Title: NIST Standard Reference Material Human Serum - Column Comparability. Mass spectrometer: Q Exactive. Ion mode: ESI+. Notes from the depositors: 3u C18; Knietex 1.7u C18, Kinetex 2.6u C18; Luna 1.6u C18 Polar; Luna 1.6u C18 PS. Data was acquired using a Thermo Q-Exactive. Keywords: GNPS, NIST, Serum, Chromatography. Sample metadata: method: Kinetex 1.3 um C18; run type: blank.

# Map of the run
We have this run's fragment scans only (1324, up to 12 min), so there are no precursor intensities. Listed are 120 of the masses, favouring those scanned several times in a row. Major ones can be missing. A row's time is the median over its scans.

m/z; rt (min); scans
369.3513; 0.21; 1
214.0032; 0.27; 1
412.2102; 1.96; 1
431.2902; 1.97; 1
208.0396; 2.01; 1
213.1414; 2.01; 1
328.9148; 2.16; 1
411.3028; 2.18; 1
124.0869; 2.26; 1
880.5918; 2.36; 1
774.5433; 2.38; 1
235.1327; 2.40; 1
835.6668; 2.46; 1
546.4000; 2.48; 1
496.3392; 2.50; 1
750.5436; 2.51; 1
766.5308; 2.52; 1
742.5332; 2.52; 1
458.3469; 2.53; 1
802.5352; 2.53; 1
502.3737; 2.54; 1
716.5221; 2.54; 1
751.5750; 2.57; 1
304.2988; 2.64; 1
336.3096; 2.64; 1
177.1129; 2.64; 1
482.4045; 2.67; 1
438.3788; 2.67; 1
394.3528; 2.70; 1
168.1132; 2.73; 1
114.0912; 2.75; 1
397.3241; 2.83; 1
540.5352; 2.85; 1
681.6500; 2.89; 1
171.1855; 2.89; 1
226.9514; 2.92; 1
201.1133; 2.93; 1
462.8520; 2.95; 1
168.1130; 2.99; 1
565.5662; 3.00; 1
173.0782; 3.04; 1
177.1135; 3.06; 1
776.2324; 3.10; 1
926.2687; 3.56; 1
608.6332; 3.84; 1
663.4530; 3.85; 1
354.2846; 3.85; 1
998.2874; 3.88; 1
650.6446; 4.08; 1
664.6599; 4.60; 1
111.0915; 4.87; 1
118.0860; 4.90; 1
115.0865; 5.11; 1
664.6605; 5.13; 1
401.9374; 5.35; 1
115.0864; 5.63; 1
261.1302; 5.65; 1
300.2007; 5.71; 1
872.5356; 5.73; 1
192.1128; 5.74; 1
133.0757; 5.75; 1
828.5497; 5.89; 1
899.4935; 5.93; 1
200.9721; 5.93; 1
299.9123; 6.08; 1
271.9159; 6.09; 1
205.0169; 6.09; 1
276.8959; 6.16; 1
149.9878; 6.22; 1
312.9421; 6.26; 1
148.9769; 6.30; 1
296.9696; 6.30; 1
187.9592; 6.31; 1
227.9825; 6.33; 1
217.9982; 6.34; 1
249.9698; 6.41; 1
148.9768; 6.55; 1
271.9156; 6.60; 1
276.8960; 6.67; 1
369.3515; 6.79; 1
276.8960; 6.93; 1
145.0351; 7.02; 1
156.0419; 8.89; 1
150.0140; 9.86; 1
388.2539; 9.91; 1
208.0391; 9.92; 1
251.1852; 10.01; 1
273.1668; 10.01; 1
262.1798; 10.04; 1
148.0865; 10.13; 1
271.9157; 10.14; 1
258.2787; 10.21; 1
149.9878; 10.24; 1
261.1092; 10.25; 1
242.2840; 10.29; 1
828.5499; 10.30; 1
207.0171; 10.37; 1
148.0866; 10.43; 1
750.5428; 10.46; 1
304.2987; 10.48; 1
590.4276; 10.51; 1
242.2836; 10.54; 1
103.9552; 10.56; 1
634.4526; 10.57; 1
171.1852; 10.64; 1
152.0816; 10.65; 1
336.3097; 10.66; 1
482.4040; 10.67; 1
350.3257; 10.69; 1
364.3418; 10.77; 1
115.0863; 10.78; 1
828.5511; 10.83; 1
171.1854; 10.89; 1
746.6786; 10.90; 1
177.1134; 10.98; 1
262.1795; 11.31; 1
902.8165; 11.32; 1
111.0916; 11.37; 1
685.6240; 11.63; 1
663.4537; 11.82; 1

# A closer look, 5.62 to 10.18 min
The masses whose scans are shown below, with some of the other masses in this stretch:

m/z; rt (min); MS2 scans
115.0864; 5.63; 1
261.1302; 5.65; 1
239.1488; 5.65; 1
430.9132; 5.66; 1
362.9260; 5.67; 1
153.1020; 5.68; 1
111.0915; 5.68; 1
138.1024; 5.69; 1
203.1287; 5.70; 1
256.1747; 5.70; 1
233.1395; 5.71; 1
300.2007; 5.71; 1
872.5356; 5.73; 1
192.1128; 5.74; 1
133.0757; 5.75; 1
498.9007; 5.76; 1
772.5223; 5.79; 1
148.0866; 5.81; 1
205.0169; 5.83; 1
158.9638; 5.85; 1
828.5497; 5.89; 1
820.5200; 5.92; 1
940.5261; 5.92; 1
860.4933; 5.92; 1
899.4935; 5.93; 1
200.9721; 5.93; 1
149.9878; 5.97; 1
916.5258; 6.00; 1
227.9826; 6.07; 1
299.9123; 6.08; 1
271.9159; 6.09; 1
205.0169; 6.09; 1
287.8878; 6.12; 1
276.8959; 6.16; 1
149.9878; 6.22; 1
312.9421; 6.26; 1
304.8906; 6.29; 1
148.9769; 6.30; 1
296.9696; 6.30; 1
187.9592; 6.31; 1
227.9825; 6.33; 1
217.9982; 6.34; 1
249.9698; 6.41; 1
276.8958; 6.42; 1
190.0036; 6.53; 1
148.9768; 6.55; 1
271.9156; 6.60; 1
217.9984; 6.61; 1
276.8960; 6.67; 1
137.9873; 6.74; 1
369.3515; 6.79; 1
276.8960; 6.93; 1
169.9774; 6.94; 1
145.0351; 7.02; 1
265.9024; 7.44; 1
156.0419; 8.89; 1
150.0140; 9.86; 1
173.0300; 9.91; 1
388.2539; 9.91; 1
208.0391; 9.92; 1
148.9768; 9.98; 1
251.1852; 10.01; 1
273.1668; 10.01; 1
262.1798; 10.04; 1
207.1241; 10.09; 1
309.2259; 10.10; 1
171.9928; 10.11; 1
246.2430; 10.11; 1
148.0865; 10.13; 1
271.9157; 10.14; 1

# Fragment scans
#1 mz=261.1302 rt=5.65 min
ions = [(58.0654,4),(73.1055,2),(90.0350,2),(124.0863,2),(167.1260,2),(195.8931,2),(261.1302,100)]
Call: Ion formula C10H22NaO6+; adduct and structure open. Another ion of the same compound would help confirm this.

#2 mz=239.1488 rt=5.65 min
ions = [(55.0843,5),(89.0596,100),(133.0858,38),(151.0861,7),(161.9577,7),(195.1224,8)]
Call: [M+H]+ of C10H22O6; probably pentaethylene glycol, OCCOCCOCCOCCOCCO or a near isomer. Likely class: Organooxygen compounds.
Ranked candidates for C10H22O6 [M+H]+: pentaethylene glycol, OCCOCCOCCOCCOCCO: 44%; something else: 56%
Peak formulas, by exact mass: 89.0596: C4H9O2+; 133.0858: C6H13O3+; 195.1224: C8H19O5+

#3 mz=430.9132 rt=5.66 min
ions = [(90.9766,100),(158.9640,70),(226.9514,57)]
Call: Likely salt cluster ion.

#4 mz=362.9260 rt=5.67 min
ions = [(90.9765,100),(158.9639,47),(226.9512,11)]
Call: Likely salt cluster ion.

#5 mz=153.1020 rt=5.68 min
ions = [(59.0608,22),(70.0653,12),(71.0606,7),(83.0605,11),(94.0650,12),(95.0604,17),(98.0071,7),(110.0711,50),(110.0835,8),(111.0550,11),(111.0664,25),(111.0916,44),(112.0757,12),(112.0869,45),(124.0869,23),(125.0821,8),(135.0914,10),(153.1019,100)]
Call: Tentative composition C8H13N2O+.
Peak formulas, by exact mass: 59.0608: C2H7N2+; 70.0653: C4H8N+; 71.0606: C3H7N2+; 83.0605: C4H7N2+; 94.0650: C6H8N+; 95.0604: C5H7N2+; 111.0550: C5H7N2O+; 111.0916: C6H11N2+; 112.0757: C6H10NO+; 135.0914: C8H11N2+; 153.1019: C8H13N2O+ (precursor)

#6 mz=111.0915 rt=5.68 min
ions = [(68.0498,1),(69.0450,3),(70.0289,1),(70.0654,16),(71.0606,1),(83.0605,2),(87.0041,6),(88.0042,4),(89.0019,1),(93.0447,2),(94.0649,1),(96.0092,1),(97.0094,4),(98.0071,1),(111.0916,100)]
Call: Ion formula C6H11N2+; adduct and structure open.
Peak formulas, by exact mass: 68.0498: C4H6N+; 69.0450: C3H5N2+; 70.0654: C4H8N+; 71.0606: C3H7N2+; 83.0605: C4H7N2+; 94.0649: C6H8N+; 111.0916: C6H11N2+ (precursor)

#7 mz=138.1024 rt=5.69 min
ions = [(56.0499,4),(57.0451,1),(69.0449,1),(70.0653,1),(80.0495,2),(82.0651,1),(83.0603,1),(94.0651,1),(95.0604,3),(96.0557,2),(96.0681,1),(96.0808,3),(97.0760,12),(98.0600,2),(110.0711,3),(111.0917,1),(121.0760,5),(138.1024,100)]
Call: Ion formula C7H12N3+; adduct and structure open.
Peak formulas, by exact mass: 56.0499: C3H6N+; 57.0451: C2H5N2+; 69.0449: C3H5N2+; 70.0653: C4H8N+; 80.0495: C5H6N+; 82.0651: C5H8N+; 83.0603: C4H7N2+; 94.0651: C6H8N+; 95.0604: C5H7N2+; 96.0557: C4H6N3+; 96.0808: C6H10N+; 97.0760: C5H9N2+; 110.0711: C5H8N3+; 111.0917: C6H11N2+; 121.0760: C7H9N2+; 138.1024: C7H12N3+ (precursor)

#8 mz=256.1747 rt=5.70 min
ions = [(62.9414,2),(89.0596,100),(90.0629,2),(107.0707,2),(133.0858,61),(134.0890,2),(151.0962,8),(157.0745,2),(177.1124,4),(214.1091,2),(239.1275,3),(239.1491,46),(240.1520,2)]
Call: Elutes with scan 2, and the two masses fit one molecule, C10H22O6, as [M+H]+ there and [M+NH4]+ here. [M+NH4]+ of C10H22O6; best candidate, uncertain: pentaethylene glycol, OCCOCCOCCOCCOCCO. Likely class: Organooxygen compounds.
Ranked candidates for C10H22O6 [M+NH4]+: pentaethylene glycol, OCCOCCOCCOCCOCCO: 64%; something else: 36%
Peak formulas, by exact mass: 89.0596: C4H9O2+; 133.0858: C6H13O3+; 151.0962: C6H15O4+; 177.1124: C8H17O4+; 239.1491: C10H23O6+

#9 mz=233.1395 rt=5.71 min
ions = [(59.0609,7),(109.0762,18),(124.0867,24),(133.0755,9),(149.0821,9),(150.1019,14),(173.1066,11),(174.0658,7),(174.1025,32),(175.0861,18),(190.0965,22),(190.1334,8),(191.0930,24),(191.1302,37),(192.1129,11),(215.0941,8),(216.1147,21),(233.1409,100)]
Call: Tentative composition C12H17N4O+.
Peak formulas, by exact mass: 59.0609: C2H7N2+; 109.0762: C6H9N2+; 124.0867: C6H10N3+; 133.0755: C8H9N2+; 149.0821: C7H9N4+; 150.1019: C8H12N3+; 173.1066: C11H13N2+; 174.0658: C9H8N3O+; 174.1025: C10H12N3+; 175.0861: C10H11N2O+; 190.0965: C10H12N3O+; 190.1334: C11H16N3+; 191.0930: C9H11N4O+; 192.1129: C10H14N3O+; 233.1409: C12H17N4O+ (precursor)

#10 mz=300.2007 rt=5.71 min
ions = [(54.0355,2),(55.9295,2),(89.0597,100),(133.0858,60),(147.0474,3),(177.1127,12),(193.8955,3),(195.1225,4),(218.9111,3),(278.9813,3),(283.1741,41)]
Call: [M+NH4]+ of C12H26O7; best candidate, uncertain: Hexaethylene glycol, OCCOCCOCCOCCOCCOCCO. Likely class: Organooxygen compounds.
Ranked candidates for C12H26O7 [M+NH4]+: Hexaethylene glycol, OCCOCCOCCOCCOCCOCCO: 53%; something else: 47%
Peak formulas, by exact mass: 89.0597: C4H9O2+; 133.0858: C6H13O3+; 283.1741: C12H27O7+

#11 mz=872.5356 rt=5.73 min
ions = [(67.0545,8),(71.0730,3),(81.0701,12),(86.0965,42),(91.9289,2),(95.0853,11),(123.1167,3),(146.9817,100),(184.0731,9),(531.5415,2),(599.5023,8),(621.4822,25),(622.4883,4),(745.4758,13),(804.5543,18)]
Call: Not annotated.

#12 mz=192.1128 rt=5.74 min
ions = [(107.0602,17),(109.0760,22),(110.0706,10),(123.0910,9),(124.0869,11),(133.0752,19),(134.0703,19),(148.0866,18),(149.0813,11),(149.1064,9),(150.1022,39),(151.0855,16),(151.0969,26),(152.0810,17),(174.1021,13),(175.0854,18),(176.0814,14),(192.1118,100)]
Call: Tentative composition C10H14N3O+.
Peak formulas, by exact mass: 107.0602: C6H7N2+; 109.0760: C6H9N2+; 110.0706: C5H8N3+; 123.0910: C7H11N2+; 124.0869: C6H10N3+; 133.0752: C8H9N2+; 134.0703: C7H8N3+; 148.0866: C8H10N3+; 149.1064: C9H13N2+; 150.1022: C8H12N3+; 152.0810: C7H10N3O+; 174.1021: C10H12N3+; 176.0814: C9H10N3O+; 192.1118: C10H14N3O+ (precursor)

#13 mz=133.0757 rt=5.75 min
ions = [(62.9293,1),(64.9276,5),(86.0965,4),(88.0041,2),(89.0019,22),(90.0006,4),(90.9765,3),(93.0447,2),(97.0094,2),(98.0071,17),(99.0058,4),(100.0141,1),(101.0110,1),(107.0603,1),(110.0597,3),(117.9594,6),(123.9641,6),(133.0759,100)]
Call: Tentative composition C8H9N2+. Another ion of the same compound would help confirm this.

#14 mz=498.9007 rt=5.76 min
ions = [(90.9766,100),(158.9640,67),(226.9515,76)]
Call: Likely salt cluster ion.

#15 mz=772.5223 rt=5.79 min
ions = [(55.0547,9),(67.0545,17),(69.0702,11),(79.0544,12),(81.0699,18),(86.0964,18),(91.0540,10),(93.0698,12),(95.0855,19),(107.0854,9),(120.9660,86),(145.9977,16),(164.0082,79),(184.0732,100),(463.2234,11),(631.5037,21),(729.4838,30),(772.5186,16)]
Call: Tentative composition C43H76NNaO7P+. Another ion of the same compound would help confirm this.
Peak formulas, by exact mass: 55.0547: C4H7+; 67.0545: C5H7+; 69.0702: C5H9+; 79.0544: C6H7+; 81.0699: C6H9+; 86.0964: C5H12N+; 91.0540: C7H7+; 93.0698: C7H9+; 95.0855: C7H11+; 107.0854: C8H11+; 145.9977: C2H6NNaO3P+; 164.0082: C2H8NNaO4P+; 729.4838: C41H71NaO7P+; 772.5186: C43H76NNaO7P+ (precursor)

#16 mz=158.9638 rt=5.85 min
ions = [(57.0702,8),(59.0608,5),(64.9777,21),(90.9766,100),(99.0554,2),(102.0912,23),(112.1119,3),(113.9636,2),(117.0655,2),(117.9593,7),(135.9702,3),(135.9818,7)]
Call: Likely salt cluster ion.

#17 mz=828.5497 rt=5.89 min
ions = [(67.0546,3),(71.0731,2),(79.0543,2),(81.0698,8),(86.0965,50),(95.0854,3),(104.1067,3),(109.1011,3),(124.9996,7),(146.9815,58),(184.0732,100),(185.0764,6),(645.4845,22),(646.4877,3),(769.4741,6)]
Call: Tentative composition C46H80NNaO8P+. Likely class: Glycerophospholipids.
Peak formulas, by exact mass: 81.0698: C6H9+; 86.0965: C5H12N+; 146.9815: C2H5NaO4P+; 769.4741: C43H71NaO8P+

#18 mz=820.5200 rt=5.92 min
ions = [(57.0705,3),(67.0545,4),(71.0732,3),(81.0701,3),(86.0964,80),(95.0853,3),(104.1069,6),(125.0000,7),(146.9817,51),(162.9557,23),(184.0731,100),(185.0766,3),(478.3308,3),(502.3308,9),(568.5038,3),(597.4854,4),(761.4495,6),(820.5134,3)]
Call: No annotation.

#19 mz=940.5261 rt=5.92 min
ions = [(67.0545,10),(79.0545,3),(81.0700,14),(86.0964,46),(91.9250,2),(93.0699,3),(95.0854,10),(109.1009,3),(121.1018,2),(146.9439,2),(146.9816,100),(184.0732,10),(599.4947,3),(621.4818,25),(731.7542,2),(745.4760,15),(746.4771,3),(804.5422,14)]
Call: No annotation.

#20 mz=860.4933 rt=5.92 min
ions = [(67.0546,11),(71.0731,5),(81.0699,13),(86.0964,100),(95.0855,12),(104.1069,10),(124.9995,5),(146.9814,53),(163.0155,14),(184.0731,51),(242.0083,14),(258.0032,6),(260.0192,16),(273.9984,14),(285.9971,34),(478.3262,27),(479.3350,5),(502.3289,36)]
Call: Unknown.

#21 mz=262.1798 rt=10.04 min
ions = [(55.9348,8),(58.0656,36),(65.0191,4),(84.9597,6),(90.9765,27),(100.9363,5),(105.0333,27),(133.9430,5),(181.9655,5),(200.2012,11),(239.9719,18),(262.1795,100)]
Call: Ion formula C16H24NO2+; adduct and structure open. A better scan would help confirm this.

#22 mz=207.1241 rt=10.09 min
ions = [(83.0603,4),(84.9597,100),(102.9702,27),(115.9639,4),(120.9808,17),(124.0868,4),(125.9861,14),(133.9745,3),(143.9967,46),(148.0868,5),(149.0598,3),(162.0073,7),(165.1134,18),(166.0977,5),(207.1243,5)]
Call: Tentative composition C10H15N4O+. The call may need more than this one scan. Some main peaks are unassigned, so the spectrum may be mixed.

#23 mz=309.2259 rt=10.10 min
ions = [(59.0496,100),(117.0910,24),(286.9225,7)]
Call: [M+H]+ of C15H32O6; best candidate, uncertain: PPG (5), CC(O)COC(C)COC(C)COC(C)COC(C)CO.
Ranked candidates for C15H32O6 [M+H]+: PPG (5), CC(O)COC(C)COC(C)COC(C)COC(C)CO: 51%; CC(O)COC(C)COCC(C)OCC(C)OCC(C)O: 7%; something else: 42%
Peak formulas, by exact mass: 59.0496: C3H7O+; 117.0910: C6H13O2+

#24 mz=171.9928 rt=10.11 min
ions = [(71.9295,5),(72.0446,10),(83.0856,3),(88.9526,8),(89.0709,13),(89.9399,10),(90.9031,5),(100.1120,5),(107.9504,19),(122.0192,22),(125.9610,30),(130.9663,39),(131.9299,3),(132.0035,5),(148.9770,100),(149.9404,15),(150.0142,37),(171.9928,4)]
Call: Likely inorganic or metal-containing ion.

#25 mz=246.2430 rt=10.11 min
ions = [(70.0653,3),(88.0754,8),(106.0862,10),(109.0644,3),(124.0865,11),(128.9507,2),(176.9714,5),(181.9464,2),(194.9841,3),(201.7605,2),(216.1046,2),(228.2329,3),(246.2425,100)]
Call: Ion formula C14H32NO2+; adduct and structure open.

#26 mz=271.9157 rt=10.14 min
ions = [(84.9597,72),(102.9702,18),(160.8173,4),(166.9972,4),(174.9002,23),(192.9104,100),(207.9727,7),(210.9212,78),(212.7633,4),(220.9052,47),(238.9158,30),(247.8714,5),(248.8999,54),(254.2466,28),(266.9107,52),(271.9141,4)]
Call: Likely inorganic or metal-containing ion.

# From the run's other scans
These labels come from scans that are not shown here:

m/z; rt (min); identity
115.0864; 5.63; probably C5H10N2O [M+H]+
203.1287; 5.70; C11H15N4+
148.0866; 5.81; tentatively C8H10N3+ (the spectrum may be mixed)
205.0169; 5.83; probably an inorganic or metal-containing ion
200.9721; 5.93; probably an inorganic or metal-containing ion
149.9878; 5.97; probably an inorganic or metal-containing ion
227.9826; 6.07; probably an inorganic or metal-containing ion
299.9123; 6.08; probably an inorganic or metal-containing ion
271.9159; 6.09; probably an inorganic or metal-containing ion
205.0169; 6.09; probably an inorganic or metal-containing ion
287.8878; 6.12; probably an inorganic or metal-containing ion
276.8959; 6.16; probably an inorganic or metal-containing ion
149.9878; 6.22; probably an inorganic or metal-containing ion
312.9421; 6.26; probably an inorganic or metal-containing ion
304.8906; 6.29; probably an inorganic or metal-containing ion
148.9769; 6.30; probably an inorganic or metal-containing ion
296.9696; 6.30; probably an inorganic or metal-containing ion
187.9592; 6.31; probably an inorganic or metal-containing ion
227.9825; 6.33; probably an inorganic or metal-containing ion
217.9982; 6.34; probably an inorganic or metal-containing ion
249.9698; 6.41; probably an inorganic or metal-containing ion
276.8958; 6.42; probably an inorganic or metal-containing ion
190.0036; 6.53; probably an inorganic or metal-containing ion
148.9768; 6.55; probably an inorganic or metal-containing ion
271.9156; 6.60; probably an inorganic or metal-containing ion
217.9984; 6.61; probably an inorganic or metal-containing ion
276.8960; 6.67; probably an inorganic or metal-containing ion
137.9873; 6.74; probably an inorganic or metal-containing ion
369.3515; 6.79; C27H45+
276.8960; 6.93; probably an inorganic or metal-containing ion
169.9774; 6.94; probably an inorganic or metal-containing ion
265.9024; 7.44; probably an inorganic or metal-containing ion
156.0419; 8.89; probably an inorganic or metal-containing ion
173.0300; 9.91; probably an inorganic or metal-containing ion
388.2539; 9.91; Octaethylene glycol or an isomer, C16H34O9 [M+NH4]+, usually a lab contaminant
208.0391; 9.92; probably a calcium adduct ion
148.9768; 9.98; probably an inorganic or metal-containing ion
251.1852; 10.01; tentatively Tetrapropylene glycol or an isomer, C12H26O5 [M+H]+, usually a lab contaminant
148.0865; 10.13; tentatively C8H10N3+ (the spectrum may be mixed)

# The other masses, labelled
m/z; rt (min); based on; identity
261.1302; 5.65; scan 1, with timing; probably [M+Na]+ of the molecule that gives 239.1488 (likely pentaethylene glycol or an isomer), usually a lab contaminant
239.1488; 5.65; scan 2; likely pentaethylene glycol or an isomer, C10H22O6 [M+H]+, usually a lab contaminant
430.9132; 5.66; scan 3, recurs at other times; probably a salt cluster ion (perhaps background, or a peak's tail)
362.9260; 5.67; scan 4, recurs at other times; probably a salt cluster ion (perhaps background, or a peak's tail)
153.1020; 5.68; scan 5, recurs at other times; tentatively C8H13N2O+ (perhaps background, or a peak's tail)
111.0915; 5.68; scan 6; C6H11N2+
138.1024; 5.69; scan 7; C7H12N3+
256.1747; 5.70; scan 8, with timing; probably [M+NH4]+ of the molecule that gives 239.1488 (likely pentaethylene glycol or an isomer), usually a lab contaminant
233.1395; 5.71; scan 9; tentatively C12H17N4O+
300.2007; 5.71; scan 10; tentatively Hexaethylene glycol, C12H26O7 [M+NH4]+, usually a lab contaminant
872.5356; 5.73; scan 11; unassigned
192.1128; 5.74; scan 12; tentatively C10H14N3O+
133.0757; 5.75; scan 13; tentatively C8H9N2+
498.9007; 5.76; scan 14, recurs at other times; probably a salt cluster ion (perhaps background, or a peak's tail)
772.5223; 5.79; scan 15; tentatively C43H76NNaO7P+
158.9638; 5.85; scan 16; probably a salt cluster ion
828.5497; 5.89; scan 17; tentatively C46H80NNaO8P+
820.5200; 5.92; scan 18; unassigned
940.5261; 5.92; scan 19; unassigned
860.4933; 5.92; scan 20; unassigned
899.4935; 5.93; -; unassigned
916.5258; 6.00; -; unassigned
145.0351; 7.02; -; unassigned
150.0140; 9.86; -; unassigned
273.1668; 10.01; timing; probably [M+Na]+ of the molecule that gives 251.1852 (tentatively Tetrapropylene glycol or an isomer), usually a lab contaminant
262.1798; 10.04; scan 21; probably C16H24NO2+
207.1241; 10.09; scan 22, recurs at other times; tentatively C10H15N4O+ (the spectrum may be mixed) (perhaps background, or a peak's tail)
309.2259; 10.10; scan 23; tentatively PPG (5), C15H32O6 [M+H]+, usually a lab contaminant
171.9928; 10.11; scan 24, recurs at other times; probably an inorganic or metal-containing ion (perhaps background, or a peak's tail)
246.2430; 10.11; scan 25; probably C14H32NO2+
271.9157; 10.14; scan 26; probably an inorganic or metal-containing ion

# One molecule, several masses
- At 5.65 min, 3 masses probably come from one molecule, likely pentaethylene glycol or an isomer (C10H22O6), usually a lab contaminant: 239.1488 [M+H]+, 261.1302 [M+Na]+ and 256.1747 [M+NH4]+.
- At 10.01 min, 2 masses probably come from one molecule, tentatively Tetrapropylene glycol or an isomer (C12H26O5), usually a lab contaminant: 251.1852 [M+H]+ and 273.1668 [M+Na]+.